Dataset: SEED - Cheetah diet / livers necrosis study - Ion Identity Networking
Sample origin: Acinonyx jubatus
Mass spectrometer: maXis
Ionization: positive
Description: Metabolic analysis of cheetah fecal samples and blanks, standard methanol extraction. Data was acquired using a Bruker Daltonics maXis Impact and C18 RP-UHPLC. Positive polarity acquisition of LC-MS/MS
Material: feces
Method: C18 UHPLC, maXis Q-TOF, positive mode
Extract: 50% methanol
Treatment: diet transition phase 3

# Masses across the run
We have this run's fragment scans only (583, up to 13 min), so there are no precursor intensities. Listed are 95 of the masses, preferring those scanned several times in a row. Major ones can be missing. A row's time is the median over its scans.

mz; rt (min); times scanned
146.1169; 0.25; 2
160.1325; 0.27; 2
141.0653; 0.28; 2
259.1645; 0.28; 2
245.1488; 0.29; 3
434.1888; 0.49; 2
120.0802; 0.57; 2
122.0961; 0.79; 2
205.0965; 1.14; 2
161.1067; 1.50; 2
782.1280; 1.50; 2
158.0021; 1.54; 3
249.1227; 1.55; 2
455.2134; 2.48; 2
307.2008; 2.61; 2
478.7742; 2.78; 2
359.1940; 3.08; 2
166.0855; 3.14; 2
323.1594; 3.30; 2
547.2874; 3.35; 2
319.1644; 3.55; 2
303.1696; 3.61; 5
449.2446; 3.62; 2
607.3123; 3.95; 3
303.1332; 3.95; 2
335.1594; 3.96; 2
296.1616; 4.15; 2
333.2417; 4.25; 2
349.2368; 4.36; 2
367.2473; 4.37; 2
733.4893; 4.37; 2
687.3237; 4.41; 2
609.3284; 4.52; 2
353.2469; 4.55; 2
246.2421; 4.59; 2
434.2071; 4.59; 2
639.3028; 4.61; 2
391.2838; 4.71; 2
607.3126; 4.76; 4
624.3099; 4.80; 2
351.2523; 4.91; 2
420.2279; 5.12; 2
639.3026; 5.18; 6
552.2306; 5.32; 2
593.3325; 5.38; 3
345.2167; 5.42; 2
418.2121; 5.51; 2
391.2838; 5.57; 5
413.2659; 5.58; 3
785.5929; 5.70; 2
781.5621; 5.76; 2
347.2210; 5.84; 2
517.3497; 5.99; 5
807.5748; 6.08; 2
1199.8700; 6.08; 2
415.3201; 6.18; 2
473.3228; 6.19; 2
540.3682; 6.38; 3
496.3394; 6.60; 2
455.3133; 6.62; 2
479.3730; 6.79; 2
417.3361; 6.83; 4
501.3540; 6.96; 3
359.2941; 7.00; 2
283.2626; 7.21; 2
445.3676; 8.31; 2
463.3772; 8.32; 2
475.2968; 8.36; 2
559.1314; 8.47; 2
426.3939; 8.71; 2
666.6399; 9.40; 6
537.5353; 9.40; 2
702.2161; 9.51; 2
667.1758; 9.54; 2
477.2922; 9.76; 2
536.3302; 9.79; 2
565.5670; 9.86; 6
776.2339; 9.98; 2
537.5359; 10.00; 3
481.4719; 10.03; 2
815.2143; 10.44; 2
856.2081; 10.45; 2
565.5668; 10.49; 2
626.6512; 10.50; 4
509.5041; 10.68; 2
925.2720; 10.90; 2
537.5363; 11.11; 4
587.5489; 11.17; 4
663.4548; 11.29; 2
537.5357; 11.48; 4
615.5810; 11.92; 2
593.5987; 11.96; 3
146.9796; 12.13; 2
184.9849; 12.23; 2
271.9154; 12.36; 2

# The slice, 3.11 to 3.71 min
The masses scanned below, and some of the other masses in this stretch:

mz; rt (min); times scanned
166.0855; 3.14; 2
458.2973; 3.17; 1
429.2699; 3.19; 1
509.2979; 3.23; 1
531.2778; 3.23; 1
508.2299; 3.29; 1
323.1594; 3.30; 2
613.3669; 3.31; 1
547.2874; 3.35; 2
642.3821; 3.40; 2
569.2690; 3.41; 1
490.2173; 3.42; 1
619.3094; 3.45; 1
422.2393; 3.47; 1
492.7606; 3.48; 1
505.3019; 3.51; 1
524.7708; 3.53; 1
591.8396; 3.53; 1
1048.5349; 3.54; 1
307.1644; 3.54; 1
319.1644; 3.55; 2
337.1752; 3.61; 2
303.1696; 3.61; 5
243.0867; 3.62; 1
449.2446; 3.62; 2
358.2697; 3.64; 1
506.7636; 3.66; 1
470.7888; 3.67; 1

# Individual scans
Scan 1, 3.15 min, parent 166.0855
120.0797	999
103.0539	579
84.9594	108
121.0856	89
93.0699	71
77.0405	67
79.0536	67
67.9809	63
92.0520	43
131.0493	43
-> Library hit: Phenylalanine; C9H11NO2; [M+H]+; NC(Cc1ccccc1)C(=O)O. Belongs to Organic acids and derivatives > Carboxylic acids and derivatives.
Assigned peaks:
- m/z 79.0536 C6H7+ (loss of C3H5NO2)
- m/z 93.0699 C7H9+ (loss of C2H3NO2)
- m/z 103.0539 C8H7+ (loss of CH5NO2)
- m/z 120.0797 C8H10N+ phenylalanine immonium

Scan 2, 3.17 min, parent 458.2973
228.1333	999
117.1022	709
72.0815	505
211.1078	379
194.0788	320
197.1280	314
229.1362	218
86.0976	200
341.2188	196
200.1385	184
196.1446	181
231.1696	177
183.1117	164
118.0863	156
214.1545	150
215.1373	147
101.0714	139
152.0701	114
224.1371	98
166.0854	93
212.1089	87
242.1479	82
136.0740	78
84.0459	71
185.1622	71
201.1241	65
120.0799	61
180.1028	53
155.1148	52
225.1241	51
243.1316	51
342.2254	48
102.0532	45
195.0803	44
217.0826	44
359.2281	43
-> Likely formula C21H39N5O6 ([M+H]+, ion C21H40N5O6+).
Assigned peaks:
- m/z 72.0815 C4H10N+
- m/z 101.0714 C4H9N2O+
- m/z 117.1022 C5H13N2O+
- m/z 118.0863 C5H12NO2+
- m/z 120.0799 C8H10N+
- m/z 152.0701 C8H10NO2+
- m/z 166.0854 C9H12NO2+
- m/z 183.1117 C9H15N2O2+
- m/z 194.0788 C8H10N4O2+•
- m/z 197.1280 C10H17N2O2+
- m/z 200.1385 C9H18N3O2+
- m/z 211.1078 C10H15N2O3+
- m/z 214.1545 C10H20N3O2+
- m/z 215.1373 C10H19N2O3+
- m/z 228.1333 C10H18N3O3+
- m/z 231.1696 C11H23N2O3+
- m/z 242.1479 C11H20N3O3+
- m/z 342.2254 C18H32NO5+
- m/z 359.2281 C16H31N4O5+ (loss of C5H9NO)
Ranked candidates for C21H39N5O6 [M+H]+:
- CC(C)CC(NC(=O)C(CCC(N)=O)NC(=O)C(N)C(C)C)C(=O)NC(C(=O)O)C(C)C (in silico) 11%
- CCC(C)C(NC(=O)C(CCC(N)=O)NC(=O)C(N)C(C)C)C(=O)NC(C(=O)O)C(C)C (in silico) 3%
- other 86%

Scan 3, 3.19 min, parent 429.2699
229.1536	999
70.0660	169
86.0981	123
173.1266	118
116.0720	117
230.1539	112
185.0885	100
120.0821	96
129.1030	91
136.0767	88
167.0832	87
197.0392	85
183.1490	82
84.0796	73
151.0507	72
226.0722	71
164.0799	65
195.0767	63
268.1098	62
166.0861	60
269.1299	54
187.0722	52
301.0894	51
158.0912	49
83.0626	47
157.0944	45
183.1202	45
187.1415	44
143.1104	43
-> The ion is C20H37N4O6+.
Assigned peaks:
- m/z 84.0796 C5H10N+
- m/z 158.0912 C6H12N3O2+
- m/z 166.0861 C9H12NO2+
- m/z 183.1490 C10H19N2O+
- m/z 229.1536 C11H21N2O3+
- m/z 230.1539 C15H20NO+

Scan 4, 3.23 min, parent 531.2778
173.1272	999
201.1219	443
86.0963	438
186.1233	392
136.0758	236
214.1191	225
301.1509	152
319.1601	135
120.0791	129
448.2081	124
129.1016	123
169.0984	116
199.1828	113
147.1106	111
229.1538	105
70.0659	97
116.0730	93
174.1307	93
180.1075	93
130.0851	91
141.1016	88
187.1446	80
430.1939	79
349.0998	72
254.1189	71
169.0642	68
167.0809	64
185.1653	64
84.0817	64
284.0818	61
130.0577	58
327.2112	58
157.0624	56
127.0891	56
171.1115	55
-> Likely formula C25H40N4O7 ([M+Na]+, ion C25H40N4NaO7+). Class: Polypeptides. Another ion of the same compound would help confirm this.
Assigned peaks:
- m/z 86.0963 C5H12N+
- m/z 129.1016 C6H13N2O+
- m/z 130.0851 C6H12NO2+
- m/z 136.0758 C8H10NO+
- m/z 141.1016 C7H13N2O+
- m/z 157.0624 C9H10NaO+
- m/z 167.0809 C8H11N2O2+
- m/z 169.0642 C12H9O+
- m/z 171.1115 C8H15N2O2+
- m/z 173.1272 C8H17N2O2+
- m/z 186.1233 C8H16N3O2+
- m/z 201.1219 C9H17N2O3+
- m/z 214.1191 C12H17NNaO+
- m/z 229.1538 C11H21N2O3+

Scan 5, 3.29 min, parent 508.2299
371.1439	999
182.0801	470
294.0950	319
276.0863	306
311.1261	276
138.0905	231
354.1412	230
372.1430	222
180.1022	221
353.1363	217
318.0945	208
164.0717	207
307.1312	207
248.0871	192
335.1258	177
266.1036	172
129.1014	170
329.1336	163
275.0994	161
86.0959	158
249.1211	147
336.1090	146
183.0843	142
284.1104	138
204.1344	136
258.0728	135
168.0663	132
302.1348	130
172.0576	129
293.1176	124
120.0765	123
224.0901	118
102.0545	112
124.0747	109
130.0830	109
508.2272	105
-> Small ions: 102.0545 C4H8NO2+, 86.0959 C5H12N+.

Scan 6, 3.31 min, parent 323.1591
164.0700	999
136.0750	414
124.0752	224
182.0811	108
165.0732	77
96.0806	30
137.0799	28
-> Ion formula probably C16H23N2O5+.
Assigned peaks:
- m/z 124.0752 C7H10NO+
- m/z 136.0750 C8H10NO+
- m/z 164.0700 C9H10NO2+
- m/z 182.0811 C9H12NO3+

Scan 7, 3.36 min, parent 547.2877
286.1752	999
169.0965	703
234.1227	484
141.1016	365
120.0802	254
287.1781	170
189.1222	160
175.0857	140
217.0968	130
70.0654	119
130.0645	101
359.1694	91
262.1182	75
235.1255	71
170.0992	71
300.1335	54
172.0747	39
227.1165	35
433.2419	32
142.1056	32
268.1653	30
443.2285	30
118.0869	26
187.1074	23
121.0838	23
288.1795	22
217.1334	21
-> Likely formula C26H38N6O7 ([M+H]+, ion C26H39N6O7+). Class: Polypeptides.
Assigned peaks:
- m/z 70.0654 C4H8N+
- m/z 120.0802 C8H10N+
- m/z 130.0645 C9H8N+
- m/z 141.1016 C7H13N2O+
- m/z 169.0965 C8H13N2O2+
- m/z 175.0857 C10H11N2O+
- m/z 189.1222 C8H17N2O3+
- m/z 217.0968 C12H13N2O2+
- m/z 234.1227 C12H16N3O2+
- m/z 262.1182 C13H16N3O3+
- m/z 286.1752 C13H24N3O4+
- m/z 300.1335 C16H18N3O3+
- m/z 359.1694 C18H23N4O4+
Ranked candidates for C26H38N6O7 [M+H]+:
- CC(NC(=O)C1CCCN1C(=O)C(Cc1ccccc1)NC(=O)C(N)CC(N)=O)C(=O)NC(C(=O)O)C(C)C (in silico) 23%
- other 77%

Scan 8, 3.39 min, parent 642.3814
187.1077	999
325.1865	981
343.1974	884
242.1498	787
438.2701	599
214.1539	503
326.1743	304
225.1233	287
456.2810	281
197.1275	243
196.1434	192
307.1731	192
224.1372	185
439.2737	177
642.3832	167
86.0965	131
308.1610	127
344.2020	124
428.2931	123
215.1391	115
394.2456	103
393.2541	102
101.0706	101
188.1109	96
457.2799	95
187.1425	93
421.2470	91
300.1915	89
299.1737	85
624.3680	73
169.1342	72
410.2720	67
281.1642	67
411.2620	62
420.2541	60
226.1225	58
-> Likely formula C29H51N7O9 ([M+H]+, ion C29H52N7O9+).
Assigned peaks:
- m/z 86.0965 C5H12N+
- m/z 101.0706 C4H9N2O+
- m/z 187.1077 C8H15N2O3+
- m/z 187.1425 C9H19N2O2+
- m/z 196.1434 C10H18N3O+
- m/z 197.1275 C10H17N2O2+
- m/z 214.1539 C10H20N3O2+
- m/z 215.1391 C10H19N2O3+
- m/z 224.1372 C9H16N6O+•
- m/z 225.1233 C11H17N2O3+
- m/z 226.1225 C15H16NO+
- m/z 242.1498 C11H20N3O3+
- m/z 281.1642 C18H21N2O+
- m/z 299.1737 C18H23N2O2+
- m/z 307.1731 C14H27O7+
- m/z 308.1610 C16H18N7+
- m/z 325.1865 C15H25N4O4+
- m/z 326.1743 C20H24NO3+
- m/z 394.2456 C21H34N2O5+•
- m/z 420.2541 C16H34N7O6+
- m/z 421.2470 C26H33N2O3+
- m/z 456.2810 C21H38N5O6+
- m/z 624.3680 C29H50N7O8+ (loss of H2O)
- m/z 642.3832 precursor

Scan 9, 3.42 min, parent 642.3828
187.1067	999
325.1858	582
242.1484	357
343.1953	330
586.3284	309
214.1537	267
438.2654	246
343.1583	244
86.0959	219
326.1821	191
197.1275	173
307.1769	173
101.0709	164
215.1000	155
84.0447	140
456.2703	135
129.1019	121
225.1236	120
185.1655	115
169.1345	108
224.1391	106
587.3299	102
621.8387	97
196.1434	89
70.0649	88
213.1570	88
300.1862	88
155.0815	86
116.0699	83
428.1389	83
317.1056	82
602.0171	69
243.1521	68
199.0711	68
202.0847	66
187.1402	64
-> Likely formula C29H51N7O9 ([M+H]+, ion C29H52N7O9+). A better scan would help confirm this.
Assigned peaks:
- m/z 70.0649 C4H8N+
- m/z 84.0447 C4H6NO+
- m/z 86.0959 C5H12N+
- m/z 101.0709 C4H9N2O+
- m/z 116.0699 C5H10NO2+
- m/z 129.1019 C6H13N2O+
- m/z 155.0815 C7H11N2O2+
- m/z 187.1067 C8H15N2O3+
- m/z 196.1434 C10H18N3O+
- m/z 197.1275 C10H17N2O2+
- m/z 202.0847 C12H12NO2+
- m/z 214.1537 C10H20N3O2+
- m/z 215.1000 C7H13N5O3+•
- m/z 224.1391 C11H18N3O2+
- m/z 225.1236 C11H17N2O3+
- m/z 242.1484 C11H20N3O3+
- m/z 300.1862 C9H26N5O6+
- m/z 317.1056 C23H13N2+
- m/z 428.1389 C16H22N5O9+
- m/z 438.2654 C16H36N7O7+
- m/z 586.3284 C26H46N6O9+•

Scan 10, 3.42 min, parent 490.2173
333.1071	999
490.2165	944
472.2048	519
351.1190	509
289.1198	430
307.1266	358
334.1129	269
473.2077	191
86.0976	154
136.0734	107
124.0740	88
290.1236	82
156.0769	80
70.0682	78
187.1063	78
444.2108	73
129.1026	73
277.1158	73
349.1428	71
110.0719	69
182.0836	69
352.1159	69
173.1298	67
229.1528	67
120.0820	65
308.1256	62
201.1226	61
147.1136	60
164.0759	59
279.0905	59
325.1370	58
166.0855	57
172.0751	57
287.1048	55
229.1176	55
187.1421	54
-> Neutral losses: H2O to 472.2048.

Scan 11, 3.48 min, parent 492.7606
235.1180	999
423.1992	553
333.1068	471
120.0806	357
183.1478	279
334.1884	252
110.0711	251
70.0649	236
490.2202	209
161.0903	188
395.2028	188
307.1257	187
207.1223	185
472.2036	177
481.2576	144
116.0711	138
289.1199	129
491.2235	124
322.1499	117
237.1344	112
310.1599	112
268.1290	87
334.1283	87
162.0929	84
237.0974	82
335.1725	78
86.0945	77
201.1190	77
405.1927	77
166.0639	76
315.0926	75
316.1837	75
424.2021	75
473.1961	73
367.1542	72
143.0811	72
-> Small ions: 143.0811 C6H11N2O2+, 120.0806 C8H10N+, 70.0649 C4H8N+.

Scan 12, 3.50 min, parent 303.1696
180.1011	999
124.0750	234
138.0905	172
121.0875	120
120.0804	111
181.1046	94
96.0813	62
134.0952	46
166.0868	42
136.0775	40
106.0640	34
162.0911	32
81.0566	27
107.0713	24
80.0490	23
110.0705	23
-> Ion formula probably C17H23N2O3+.
Assigned peaks:
- m/z 96.0813 C6H10N+
- m/z 120.0804 C8H10N+
- m/z 121.0875 C8H11N+•
- m/z 124.0750 C7H10NO+
- m/z 134.0952 C9H12N+
- m/z 138.0905 C8H12NO+
- m/z 180.1011 C10H14NO2+

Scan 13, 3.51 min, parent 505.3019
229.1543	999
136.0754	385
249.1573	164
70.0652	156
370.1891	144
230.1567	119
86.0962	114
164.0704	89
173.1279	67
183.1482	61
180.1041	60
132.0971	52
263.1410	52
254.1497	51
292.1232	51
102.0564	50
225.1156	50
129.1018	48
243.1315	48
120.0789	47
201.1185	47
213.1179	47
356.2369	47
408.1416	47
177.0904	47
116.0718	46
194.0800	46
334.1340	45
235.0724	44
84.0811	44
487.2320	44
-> Tentatively CCC(C)C(NC(=O)C1CCCN1C(=O)C(NC(=O)C(N)Cc1ccc(O)cc1)C(C)CC)C(=O)O or a related isomer (C26H40N4O6, [M+H]+).
Assigned peaks:
- m/z 70.0652 C4H8N+
- m/z 84.0811 C5H10N+
- m/z 86.0962 C5H12N+
- m/z 129.1018 C6H13N2O+
- m/z 136.0754 C8H10NO+
- m/z 164.0704 C9H10NO2+
- m/z 173.1279 C8H17N2O2+
- m/z 177.0904 C11H13O2+
- m/z 183.1482 C10H19N2O+
- m/z 194.0800 C10H12NO3+
- m/z 213.1179 C5H17N4O5+
- m/z 229.1543 C11H21N2O3+
- m/z 254.1497 C12H20N3O3+
- m/z 263.1410 C19H19O+
- m/z 370.1891 C21H26N2O4+•

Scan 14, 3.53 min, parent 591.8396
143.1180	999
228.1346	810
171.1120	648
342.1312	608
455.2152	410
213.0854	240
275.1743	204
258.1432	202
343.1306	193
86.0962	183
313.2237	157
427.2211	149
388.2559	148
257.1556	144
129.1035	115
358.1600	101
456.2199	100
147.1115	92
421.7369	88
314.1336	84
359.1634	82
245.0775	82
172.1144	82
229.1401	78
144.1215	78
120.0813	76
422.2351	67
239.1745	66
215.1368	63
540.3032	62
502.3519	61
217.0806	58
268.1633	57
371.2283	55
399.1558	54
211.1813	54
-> Small ions: 147.1115 C6H15N2O2+, 143.1180 C7H15N2O+, 86.0962 C5H12N+.

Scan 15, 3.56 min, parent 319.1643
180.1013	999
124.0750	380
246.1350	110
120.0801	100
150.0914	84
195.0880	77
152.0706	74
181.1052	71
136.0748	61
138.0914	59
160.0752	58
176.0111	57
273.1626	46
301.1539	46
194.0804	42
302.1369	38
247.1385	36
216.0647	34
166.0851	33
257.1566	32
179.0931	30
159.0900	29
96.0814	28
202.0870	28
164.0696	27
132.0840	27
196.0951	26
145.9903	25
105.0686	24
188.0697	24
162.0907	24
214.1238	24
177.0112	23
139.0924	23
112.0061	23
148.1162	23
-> Ion formula probably C17H23N2O4+.
Assigned peaks:
- m/z 120.0801 C8H10N+
- m/z 124.0750 C7H10NO+
- m/z 136.0748 C8H10NO+
- m/z 138.0914 C8H12NO+
- m/z 150.0914 C9H12NO+
- m/z 152.0706 C8H10NO2+
- m/z 160.0752 C10H10NO+
- m/z 180.1013 C10H14NO2+
- m/z 194.0804 C10H12NO3+
- m/z 246.1350 C14H18N2O2+•
- m/z 301.1539 C17H21N2O3+ (loss of H2O)

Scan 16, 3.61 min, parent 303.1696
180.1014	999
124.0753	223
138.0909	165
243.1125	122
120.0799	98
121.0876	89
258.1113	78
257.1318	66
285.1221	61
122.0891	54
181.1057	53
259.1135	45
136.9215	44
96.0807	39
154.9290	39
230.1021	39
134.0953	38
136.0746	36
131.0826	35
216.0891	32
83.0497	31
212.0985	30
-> Ion formula probably C17H23N2O3+.
Assigned peaks:
- m/z 120.0799 C8H10N+
- m/z 124.0753 C7H10NO+
- m/z 138.0909 C8H12NO+
- m/z 180.1014 C10H14NO2+
- m/z 243.1125 C14H15N2O2+ (loss of C3H8O)
- m/z 258.1113 C15H16NO3+ (loss of C2H7N)

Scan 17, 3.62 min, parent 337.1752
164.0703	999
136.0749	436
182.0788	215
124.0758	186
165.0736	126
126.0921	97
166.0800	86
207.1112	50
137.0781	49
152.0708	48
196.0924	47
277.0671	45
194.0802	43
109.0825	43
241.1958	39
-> Ion formula probably C17H25N2O5+.
Assigned peaks:
- m/z 124.0758 C7H10NO+
- m/z 136.0749 C8H10NO+
- m/z 152.0708 C8H10NO2+
- m/z 164.0703 C9H10NO2+
- m/z 194.0802 C10H12NO3+
- m/z 207.1112 C11H15N2O2+

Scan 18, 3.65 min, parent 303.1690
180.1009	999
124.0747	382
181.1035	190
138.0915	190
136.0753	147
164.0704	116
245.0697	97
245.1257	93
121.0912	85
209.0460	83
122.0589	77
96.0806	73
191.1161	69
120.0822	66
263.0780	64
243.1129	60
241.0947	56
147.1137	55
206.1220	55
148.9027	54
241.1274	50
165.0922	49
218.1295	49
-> Ion formula probably C17H23N2O3+.
Assigned peaks:
- m/z 96.0806 C6H10N+
- m/z 122.0589 C7H8NO+
- m/z 124.0747 C7H10NO+
- m/z 136.0753 C8H10NO+
- m/z 138.0915 C8H12NO+
- m/z 164.0704 C9H10NO2+
- m/z 180.1009 C10H14NO2+
- m/z 191.1161 C11H15N2O+
- m/z 243.1129 C14H15N2O2+ (loss of C3H8O)

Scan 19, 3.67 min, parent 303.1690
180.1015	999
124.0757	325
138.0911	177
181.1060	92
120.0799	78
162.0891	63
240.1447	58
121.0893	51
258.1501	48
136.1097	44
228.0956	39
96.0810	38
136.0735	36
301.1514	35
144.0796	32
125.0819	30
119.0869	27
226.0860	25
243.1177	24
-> Ion formula probably C17H23N2O3+.
Assigned peaks:
- m/z 120.0799 C8H10N+
- m/z 124.0757 C7H10NO+
- m/z 138.0911 C8H12NO+
- m/z 180.1015 C10H14NO2+

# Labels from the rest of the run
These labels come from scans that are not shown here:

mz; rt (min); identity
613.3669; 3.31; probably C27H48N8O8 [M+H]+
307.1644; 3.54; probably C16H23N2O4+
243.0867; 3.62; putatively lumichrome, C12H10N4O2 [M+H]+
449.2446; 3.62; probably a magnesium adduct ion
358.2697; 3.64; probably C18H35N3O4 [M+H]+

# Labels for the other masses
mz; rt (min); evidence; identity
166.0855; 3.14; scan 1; putatively Phenylalanine, C9H11NO2 [M+H]+
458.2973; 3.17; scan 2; probably C21H39N5O6 [M+H]+
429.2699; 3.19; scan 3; C20H37N4O6+
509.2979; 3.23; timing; probably [M+H]+ of the molecule that gives 531.2778 (C25H40N4O7)
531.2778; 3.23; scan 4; probably C25H40N4O7 [M+Na]+
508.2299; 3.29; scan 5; unlabelled
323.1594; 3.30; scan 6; tentatively C16H23N2O5+
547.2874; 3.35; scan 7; probably C26H38N6O7 [M+H]+
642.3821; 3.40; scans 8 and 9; probably C29H51N7O9 [M+H]+
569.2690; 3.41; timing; probably [M+Na]+ of the molecule that gives 547.2874 (C26H38N6O7)
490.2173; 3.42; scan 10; unlabelled
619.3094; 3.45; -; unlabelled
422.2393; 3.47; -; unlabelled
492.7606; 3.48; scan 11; unlabelled
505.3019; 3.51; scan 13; tentatively CCC(C)C(NC(=O)C1CCCN1C(=O)C(NC(=O)C(N)Cc1ccc(O)cc1)C(C)CC)C(=O)O or an isomer, C26H40N4O6 [M+H]+
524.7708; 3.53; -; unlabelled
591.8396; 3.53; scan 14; unlabelled
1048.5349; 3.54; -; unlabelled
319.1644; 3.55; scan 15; tentatively C17H23N2O4+
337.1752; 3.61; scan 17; tentatively C17H25N2O5+
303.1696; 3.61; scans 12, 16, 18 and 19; tentatively C17H23N2O3+
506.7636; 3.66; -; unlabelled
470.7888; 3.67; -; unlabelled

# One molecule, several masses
- At 3.23 min, 2 masses probably come from one molecule, C25H40N4O7: 531.2778 [M+Na]+ and 509.2979 [M+H]+.
- At 3.35 min, 2 masses probably come from one molecule, C26H38N6O7: 547.2874 [M+H]+ and 569.2690 [M+Na]+.